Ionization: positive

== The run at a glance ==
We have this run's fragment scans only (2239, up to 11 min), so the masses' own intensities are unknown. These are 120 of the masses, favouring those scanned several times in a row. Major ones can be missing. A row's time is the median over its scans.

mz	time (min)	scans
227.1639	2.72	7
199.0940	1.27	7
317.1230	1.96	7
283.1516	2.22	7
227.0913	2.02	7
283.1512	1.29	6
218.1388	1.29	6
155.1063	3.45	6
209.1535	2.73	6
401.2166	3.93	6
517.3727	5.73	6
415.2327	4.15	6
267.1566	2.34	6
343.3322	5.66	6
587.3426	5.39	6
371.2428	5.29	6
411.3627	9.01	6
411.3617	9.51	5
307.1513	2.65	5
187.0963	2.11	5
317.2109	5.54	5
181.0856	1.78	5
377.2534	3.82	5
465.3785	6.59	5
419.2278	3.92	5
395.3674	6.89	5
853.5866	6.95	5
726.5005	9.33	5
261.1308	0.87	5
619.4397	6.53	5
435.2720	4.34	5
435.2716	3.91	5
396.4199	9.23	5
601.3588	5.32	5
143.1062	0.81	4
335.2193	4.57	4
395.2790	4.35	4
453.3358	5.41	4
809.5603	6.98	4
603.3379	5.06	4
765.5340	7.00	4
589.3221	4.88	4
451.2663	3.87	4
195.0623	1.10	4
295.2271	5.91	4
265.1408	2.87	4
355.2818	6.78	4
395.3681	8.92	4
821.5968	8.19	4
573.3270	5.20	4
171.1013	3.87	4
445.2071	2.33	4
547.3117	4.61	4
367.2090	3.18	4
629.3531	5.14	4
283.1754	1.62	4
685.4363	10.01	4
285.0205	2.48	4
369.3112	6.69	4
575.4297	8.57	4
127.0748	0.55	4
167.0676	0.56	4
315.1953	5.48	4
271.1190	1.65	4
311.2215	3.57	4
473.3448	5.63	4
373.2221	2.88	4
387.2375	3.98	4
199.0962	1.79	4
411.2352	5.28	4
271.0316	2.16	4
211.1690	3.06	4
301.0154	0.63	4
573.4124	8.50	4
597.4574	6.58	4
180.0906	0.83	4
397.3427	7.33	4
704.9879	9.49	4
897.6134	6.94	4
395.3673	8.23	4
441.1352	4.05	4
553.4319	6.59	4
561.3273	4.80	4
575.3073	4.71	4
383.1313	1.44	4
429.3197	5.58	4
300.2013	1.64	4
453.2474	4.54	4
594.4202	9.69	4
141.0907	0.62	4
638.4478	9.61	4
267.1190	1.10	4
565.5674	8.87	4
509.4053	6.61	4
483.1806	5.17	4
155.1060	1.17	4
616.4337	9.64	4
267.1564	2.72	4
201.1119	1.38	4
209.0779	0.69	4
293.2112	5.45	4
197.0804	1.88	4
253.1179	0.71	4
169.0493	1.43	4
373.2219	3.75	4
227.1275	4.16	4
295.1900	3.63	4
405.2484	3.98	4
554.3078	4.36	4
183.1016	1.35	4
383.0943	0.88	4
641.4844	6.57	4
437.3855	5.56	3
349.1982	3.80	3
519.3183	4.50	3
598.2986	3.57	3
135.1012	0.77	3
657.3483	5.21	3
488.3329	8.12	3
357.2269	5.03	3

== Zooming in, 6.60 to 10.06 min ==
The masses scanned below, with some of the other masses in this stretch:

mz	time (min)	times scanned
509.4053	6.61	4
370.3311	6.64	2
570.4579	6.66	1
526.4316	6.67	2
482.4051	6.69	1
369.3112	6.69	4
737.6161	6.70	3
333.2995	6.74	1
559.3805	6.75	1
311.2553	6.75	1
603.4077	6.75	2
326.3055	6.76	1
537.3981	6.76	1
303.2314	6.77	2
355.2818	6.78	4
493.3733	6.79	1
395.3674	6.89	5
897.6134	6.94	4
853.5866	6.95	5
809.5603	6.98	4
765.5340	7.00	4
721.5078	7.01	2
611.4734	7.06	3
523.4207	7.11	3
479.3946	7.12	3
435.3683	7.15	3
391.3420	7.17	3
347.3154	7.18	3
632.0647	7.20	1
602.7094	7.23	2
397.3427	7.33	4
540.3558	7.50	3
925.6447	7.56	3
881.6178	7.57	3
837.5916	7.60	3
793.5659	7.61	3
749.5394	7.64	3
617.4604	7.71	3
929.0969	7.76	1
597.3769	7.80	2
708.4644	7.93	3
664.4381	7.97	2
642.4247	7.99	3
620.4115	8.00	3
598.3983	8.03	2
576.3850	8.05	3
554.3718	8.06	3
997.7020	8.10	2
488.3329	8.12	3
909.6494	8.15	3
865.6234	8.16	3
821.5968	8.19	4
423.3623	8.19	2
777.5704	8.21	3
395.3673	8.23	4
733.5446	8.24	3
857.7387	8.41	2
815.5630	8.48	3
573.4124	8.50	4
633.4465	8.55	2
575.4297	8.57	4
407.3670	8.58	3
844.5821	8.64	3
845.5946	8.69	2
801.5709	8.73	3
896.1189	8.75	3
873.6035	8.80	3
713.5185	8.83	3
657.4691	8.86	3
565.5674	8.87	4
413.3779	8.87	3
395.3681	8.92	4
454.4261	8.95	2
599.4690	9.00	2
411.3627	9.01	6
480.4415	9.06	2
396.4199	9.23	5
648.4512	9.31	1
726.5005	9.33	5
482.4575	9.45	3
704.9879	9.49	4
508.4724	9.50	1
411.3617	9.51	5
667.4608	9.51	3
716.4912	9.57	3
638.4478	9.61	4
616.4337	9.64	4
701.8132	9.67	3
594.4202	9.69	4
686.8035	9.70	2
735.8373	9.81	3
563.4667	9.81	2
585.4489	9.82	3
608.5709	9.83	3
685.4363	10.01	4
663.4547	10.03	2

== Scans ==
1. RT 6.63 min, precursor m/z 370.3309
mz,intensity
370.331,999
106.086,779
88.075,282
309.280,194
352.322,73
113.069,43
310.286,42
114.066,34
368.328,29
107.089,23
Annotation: Ion formula C22H44NO3+; adduct and structure open. This scan alone may not settle the call. (p = 0.98).
Peaks:
  88.075 = C4H10NO+
  106.086 = C4H12NO2+
  370.331 = precursor

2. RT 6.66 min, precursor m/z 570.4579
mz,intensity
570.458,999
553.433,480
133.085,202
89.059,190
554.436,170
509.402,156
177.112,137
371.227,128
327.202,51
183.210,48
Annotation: Ion C29H64NO9+, likely [M+NH4]+ of C29H60O9; structure open. (p = 0.95). Likely class: Organooxygen compounds.
Peaks:
  89.059 = C4H9O2+
  133.085 = C6H13O3+
  177.112 = C8H17O4+
  183.210 = C13H27+
  371.227 = C16H35O9+
  509.402 = C27H57O8+
  570.458 = precursor
Possible structures for C29H60O9 [M+NH4]+ (probability):
  CCCCCCCCCCCCCOCCOCCOCCOCCOCCOCCOCCOCCO 0.33
  CC(C)CCCCCCCCCCOCCOCCOCCOCCOCCOCCOCCOCCO 0.07
  none of these 0.60

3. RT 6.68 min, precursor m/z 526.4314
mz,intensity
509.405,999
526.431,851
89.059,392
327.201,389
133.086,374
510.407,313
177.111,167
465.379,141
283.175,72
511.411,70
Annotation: Ion C27H60NO8+, likely [M+NH4]+ of C27H56O8; structure open.

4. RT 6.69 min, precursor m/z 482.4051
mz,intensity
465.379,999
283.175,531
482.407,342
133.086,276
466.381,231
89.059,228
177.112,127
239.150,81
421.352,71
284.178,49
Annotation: Ion C25H56NO7+, likely [M+NH4]+ of C25H52O7; structure open. (p = 0.90). Likely class: Organooxygen compounds.
Peaks:
  283.175 = C12H27O7+
  421.352 = C23H49O6+
  465.379 = C25H53O7+
  482.407 = precursor
Possible structures for C25H52O7 [M+NH4]+ (probability):
  CCCCCCCCCCCCCOCCOCCOCCOCCOCCOCCO 0.33
  CC(C)CCCCCCCCCCOCCOCCOCCOCCOCCOCCO 0.15
  none of these 0.52

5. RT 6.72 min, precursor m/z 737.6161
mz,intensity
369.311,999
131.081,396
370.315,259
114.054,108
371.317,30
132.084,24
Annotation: Ion formula probably C42H81N4O6+. (p = 0.87).
Peaks:
  114.054 = C5H8NO2+
  131.081 = C5H11N2O2+
  369.311 = C21H41N2O3+

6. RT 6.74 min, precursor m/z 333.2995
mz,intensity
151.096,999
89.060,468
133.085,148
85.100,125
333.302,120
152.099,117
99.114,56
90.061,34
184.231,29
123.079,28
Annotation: Tentatively 2-[2-(2-tridecoxyethoxy)ethoxy]ethanol, CCCCCCCCCCCCCOCCOCCOCCO or a related isomer (C19H40O4, [M+H]+). (p = 0.59). Likely class: Organooxygen compounds.
Peaks:
  151.096 = C6H15O4+
  333.302 = precursor

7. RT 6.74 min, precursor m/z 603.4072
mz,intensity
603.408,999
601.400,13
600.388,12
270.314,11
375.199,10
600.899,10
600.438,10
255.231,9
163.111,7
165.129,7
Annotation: Ion formula probably C30H60NaO10+. This ion alone may not settle the call.

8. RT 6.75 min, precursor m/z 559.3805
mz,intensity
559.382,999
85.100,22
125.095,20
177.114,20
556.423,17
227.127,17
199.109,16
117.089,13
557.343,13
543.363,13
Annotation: Ion formula probably C28H56NaO9+. This scan alone may not settle the call.

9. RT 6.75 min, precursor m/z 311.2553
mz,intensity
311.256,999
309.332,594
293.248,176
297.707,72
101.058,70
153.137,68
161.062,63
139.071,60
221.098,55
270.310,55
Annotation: Ion formula C17H36NaO3+; adduct and structure open. This ion alone may not settle the call.

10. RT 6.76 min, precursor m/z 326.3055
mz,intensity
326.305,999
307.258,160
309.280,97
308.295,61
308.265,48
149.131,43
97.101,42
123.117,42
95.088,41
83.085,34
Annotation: Ion formula C20H40NO2+; adduct and structure open.

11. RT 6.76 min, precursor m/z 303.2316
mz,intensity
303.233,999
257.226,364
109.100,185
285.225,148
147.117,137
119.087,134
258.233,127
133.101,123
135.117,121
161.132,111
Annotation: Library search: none. Formula: undetermined. Neutral losses: CH2O2 to 257.226. Low-mass fragments fit 161.132 C12H17+, 147.117 C11H15+, 135.117 C10H15+, 133.101 C10H13+.

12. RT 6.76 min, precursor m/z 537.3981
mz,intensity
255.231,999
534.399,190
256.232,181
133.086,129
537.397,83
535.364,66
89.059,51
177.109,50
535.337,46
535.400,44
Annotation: Tentatively CCCCCCCCCCCCCC(=O)OCCOCCOCCOCCOCCOCCOCCO or a related isomer (C28H56O9, [M+H]+). This scan alone may not settle the call. (p = 0.57).
Peaks:
  89.059 = C4H9O2+
  133.086 = C6H13O3+
  255.231 = C16H31O2+
  537.397 = precursor

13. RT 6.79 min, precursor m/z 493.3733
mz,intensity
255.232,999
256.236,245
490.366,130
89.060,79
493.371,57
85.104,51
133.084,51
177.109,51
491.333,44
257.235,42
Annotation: Ion formula probably C26H53O8+. This scan alone may not settle the call. (p = 0.78).
Peaks:
  89.060 = C4H9O2+
  255.232 = C16H31O2+
  493.371 = precursor
Possible structures for C26H52O8 [M+H]+ (probability):
  CCCCCCCCCCCCCC(=O)OCCOCCOCCOCCOCCOCCO 0.15
  none of these 0.85

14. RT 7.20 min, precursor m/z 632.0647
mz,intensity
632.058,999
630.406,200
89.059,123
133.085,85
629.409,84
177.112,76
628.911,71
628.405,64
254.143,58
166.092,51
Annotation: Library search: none. Formula: undetermined. Low-mass fragments fit 89.059 C4H9O2+. Possible markers: 89.059 (polyethylene glycol unit).

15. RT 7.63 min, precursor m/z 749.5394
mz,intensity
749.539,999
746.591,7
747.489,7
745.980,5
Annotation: Ion formula probably C38H78NaO12+. This ion alone may not settle the call.

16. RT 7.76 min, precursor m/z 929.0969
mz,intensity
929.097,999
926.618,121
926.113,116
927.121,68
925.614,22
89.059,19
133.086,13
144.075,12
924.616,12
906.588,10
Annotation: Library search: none. Formula: undetermined. Low-mass fragments fit 133.086 C6H13O3+, 89.059 C4H9O2+. Possible markers: 89.059 (polyethylene glycol unit).

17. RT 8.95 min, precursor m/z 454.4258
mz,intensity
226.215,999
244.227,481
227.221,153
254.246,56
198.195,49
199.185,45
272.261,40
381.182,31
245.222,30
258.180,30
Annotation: Ion C28H56NO3+, likely [M+H]+ of C28H55NO3; structure open. This scan alone may not settle the call. (p = 0.86).
Peaks:
  226.215 = C14H28NO+
Possible structures for C28H55NO3 [M+H]+ (probability):
  CCCCCCCCCCCCCC(=O)OCCNC(=O)CCCCCCCCCCC (in silico) 0.08
  CCCCCCCCCCCCCC(=O)NCCCCCCCCCCCCCC(=O)O (in silico) 0.04
  none of these 0.88

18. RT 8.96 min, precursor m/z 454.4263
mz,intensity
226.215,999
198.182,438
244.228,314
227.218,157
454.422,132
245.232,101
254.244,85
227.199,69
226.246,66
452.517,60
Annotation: Ion formula probably C28H56NO3+.

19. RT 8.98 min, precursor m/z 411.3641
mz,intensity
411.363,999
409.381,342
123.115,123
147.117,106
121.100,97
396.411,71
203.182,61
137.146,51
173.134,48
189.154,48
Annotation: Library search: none. Formula: undetermined.

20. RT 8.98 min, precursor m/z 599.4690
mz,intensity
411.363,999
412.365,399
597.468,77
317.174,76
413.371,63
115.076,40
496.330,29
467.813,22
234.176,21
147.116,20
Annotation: Ion formula probably C38H63O5+. This scan alone may not settle the call.

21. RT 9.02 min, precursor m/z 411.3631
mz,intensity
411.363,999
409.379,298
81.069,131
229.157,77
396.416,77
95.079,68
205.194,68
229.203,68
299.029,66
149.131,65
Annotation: Ion formula probably C29H47O+. This scan alone may not settle the call.

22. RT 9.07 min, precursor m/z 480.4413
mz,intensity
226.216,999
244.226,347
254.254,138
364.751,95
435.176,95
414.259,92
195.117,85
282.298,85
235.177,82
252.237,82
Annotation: Ion C30H58NO3+, likely [M+H]+ of C30H57NO3; structure open. (p = 0.70). Likely class: Sphingolipids.
Peaks:
  226.216 = C14H28NO+
  244.226 = C14H30NO2+

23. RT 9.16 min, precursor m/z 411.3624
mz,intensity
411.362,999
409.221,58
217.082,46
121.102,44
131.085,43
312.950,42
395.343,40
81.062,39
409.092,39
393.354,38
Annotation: Ion formula probably C29H47O+. This scan alone may not settle the call.

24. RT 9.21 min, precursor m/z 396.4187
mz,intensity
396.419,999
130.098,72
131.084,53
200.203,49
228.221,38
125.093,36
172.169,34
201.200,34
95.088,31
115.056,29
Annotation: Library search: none. Formula: undetermined. Low-mass fragments fit 130.098 C5H12N3O+.

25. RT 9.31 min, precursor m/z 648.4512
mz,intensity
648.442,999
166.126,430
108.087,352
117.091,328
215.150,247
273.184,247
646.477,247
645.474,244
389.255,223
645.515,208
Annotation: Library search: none. Formula: undetermined. Low-mass fragments fit 117.091 C6H13O2+.

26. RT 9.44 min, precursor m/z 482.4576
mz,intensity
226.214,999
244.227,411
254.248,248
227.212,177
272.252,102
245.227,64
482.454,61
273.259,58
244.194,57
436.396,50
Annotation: Ion formula probably C30H60NO3+. The call may need more than this one scan.

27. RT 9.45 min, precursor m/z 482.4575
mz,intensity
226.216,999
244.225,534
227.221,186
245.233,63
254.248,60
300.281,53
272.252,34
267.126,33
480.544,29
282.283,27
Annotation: Ion formula probably C30H60NO3+. The call may need more than this one scan. (p = 0.64).
Peaks:
  226.216 = C14H28NO+

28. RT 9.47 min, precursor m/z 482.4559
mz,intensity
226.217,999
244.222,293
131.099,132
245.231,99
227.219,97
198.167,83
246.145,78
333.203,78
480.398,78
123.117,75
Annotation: Ion formula probably C30H60NO3+. The call may need more than this one scan.

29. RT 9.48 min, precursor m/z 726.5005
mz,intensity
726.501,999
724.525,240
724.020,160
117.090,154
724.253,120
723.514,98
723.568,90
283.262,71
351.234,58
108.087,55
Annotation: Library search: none. Formula: undetermined. Low-mass fragments fit 117.090 C6H13O2+.

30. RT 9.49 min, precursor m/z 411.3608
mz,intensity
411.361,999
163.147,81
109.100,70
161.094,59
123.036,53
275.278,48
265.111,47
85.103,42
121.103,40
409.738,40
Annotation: Ion formula probably C29H47O+. This scan alone may not settle the call.

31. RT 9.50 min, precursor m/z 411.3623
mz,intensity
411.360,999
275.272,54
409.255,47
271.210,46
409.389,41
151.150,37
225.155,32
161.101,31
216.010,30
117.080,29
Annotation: Ion formula probably C29H47O+.

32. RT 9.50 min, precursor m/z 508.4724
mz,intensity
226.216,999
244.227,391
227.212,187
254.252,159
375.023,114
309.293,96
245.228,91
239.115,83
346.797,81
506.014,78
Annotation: Likely the lipid Cer 32:2;O2 (C32H61NO3, [M+H]+). (p = 0.75).
Peaks:
  226.216 = C14H28NO+
  244.227 = C14H30NO2+

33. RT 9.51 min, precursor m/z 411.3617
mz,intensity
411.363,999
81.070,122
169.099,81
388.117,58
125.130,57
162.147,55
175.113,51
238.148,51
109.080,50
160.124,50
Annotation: Ion formula probably C29H47O+. This scan alone may not settle the call.

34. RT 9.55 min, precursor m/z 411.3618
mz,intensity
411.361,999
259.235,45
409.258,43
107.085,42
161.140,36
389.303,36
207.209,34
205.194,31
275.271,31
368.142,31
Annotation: Ion formula probably C29H47O+. This scan alone may not settle the call.

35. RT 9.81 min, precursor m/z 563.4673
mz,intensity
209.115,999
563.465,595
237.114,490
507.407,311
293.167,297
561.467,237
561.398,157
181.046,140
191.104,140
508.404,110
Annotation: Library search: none. Formula: undetermined.

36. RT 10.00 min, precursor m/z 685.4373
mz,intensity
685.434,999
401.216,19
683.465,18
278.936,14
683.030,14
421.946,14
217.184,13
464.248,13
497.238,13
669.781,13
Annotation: Ion formula probably C42H63NaO4P+. This ion alone may not settle the call.

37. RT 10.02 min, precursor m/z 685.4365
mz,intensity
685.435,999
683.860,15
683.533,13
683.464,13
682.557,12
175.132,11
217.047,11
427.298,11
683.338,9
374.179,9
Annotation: Ion formula C42H63NaO4P+; adduct and structure open. This ion alone may not settle the call.

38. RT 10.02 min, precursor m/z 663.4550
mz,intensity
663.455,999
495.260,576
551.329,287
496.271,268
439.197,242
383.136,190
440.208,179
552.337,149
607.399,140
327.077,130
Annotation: Ion formula probably C42H64O4P+.

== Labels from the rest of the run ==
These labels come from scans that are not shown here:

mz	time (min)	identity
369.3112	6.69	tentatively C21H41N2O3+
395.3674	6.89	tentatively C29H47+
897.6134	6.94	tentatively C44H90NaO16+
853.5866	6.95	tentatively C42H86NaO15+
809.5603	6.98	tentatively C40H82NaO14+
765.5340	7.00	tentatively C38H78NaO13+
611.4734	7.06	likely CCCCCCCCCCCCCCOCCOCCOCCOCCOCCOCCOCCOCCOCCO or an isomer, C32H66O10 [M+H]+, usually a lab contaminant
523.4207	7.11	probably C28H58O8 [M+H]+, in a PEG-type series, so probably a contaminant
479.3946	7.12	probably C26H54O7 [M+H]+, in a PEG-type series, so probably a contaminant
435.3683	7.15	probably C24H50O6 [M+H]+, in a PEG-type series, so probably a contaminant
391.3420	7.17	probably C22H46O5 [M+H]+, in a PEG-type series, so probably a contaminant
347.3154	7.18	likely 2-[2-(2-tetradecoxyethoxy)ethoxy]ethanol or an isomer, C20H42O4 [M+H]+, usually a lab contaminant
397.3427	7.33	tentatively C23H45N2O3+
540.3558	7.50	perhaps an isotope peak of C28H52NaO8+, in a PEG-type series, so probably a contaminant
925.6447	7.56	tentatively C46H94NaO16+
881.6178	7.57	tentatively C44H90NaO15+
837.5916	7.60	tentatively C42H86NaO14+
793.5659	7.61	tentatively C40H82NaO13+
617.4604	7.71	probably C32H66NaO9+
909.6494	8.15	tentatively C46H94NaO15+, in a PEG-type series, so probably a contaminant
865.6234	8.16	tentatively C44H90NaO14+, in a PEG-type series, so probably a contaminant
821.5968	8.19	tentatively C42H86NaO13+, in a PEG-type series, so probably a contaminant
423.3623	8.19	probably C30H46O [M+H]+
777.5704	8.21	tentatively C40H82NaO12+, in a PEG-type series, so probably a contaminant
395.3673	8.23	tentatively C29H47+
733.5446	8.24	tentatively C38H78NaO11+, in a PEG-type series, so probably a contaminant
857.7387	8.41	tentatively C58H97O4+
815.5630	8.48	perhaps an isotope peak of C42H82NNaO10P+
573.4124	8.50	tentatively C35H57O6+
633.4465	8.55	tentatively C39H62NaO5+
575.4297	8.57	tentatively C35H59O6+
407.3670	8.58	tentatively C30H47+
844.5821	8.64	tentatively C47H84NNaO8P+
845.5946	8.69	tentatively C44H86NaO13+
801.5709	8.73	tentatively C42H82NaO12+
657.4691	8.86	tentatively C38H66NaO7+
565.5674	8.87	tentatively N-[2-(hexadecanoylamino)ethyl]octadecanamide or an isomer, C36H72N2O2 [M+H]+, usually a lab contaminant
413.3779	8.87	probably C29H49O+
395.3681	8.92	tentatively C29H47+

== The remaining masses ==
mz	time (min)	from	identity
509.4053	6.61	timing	probably [M+H]+ of the molecule that gives 526.4316 (C27H56O8)
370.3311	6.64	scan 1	probably C22H44NO3+
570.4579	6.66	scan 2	probably C29H60O9 [M+NH4]+
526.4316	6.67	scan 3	probably C27H56O8 [M+NH4]+
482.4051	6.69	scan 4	probably C25H52O7 [M+NH4]+
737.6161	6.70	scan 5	tentatively C42H81N4O6+
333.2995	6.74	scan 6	tentatively 2-[2-(2-tridecoxyethoxy)ethoxy]ethanol or an isomer, C19H40O4 [M+H]+, usually a lab contaminant
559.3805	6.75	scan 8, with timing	probably [M+Na]+ of the molecule that gives 537.3981 (tentatively CCCCCCCCCCCCCC(=O)OCCOCCOCCOCCOCCOCCOCCO or an isomer), usually a lab contaminant
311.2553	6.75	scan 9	probably C17H36NaO3+
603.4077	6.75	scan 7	tentatively C30H60NaO10+
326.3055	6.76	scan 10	probably C20H40NO2+
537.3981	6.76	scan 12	tentatively CCCCCCCCCCCCCC(=O)OCCOCCOCCOCCOCCOCCOCCO or an isomer, C28H56O9 [M+H]+, usually a lab contaminant
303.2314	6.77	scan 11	no label
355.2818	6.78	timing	probably [M+Na]+ of the molecule that gives 333.2995 (tentatively 2-[2-(2-tridecoxyethoxy)ethoxy]ethanol or an isomer), usually a lab contaminant
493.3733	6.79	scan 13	tentatively C26H53O8+
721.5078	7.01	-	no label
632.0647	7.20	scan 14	no label
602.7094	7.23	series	probably a PEG-type polymer or detergent, in a series 44.026 Da apart in neutral mass
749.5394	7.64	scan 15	tentatively C38H78NaO12+
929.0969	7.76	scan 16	no label
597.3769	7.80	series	probably a PEG-type polymer or detergent, in a series 44.026 Da apart in neutral mass
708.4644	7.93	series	probably a PEG-type polymer or detergent, in a series 44.026 Da apart in neutral mass
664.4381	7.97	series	probably a PEG-type polymer or detergent, in a series 44.026 Da apart in neutral mass
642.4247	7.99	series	probably a PEG-type polymer or detergent, in a series 44.026 Da apart in neutral mass
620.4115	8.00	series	probably a PEG-type polymer or detergent, in a series 44.026 Da apart in neutral mass
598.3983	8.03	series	probably a PEG-type polymer or detergent, in a series 44.026 Da apart in neutral mass
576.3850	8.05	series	probably a PEG-type polymer or detergent, in a series 44.026 Da apart in neutral mass
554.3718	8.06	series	probably a PEG-type polymer or detergent, in a series 44.026 Da apart in neutral mass
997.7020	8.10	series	probably a PEG-type polymer or detergent, in a series 44.026 Da apart in neutral mass
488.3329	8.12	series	probably a PEG-type polymer or detergent, in a series 44.026 Da apart in neutral mass
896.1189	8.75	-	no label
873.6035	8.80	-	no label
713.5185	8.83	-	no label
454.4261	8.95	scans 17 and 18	probably C28H55NO3 [M+H]+
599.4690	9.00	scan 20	tentatively C38H63O5+
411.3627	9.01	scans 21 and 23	tentatively C29H47O+
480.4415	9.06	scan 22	probably C30H57NO3 [M+H]+
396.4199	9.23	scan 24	no label
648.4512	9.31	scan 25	no label
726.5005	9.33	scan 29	no label
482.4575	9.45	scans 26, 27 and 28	tentatively C30H60NO3+
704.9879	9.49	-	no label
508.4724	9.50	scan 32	likely Cer 32:2;O2, C32H61NO3 [M+H]+
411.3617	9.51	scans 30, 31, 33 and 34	tentatively C29H47O+
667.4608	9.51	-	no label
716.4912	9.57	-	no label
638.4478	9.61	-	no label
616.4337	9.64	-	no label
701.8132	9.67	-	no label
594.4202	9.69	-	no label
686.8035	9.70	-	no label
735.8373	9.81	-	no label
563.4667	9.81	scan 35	no label
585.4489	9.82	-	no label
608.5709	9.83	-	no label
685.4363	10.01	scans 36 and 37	tentatively C42H63NaO4P+
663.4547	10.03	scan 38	tentatively C42H64O4P+

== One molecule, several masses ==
- At 6.67 min, 2 masses probably come from one molecule, C27H56O8: 526.4316 [M+NH4]+ and 509.4053 [M+H]+.
- At 6.74 min, 2 masses probably come from one molecule, tentatively 2-[2-(2-tridecoxyethoxy)ethoxy]ethanol or an isomer (C19H40O4), usually a lab contaminant: 333.2995 [M+H]+ and 355.2818 [M+Na]+.
- At 6.76 min, 2 masses probably come from one molecule, tentatively CCCCCCCCCCCCCC(=O)OCCOCCOCCOCCOCCOCCOCCO or an isomer (C28H56O9), usually a lab contaminant: 537.3981 [M+H]+ and 559.3805 [M+Na]+.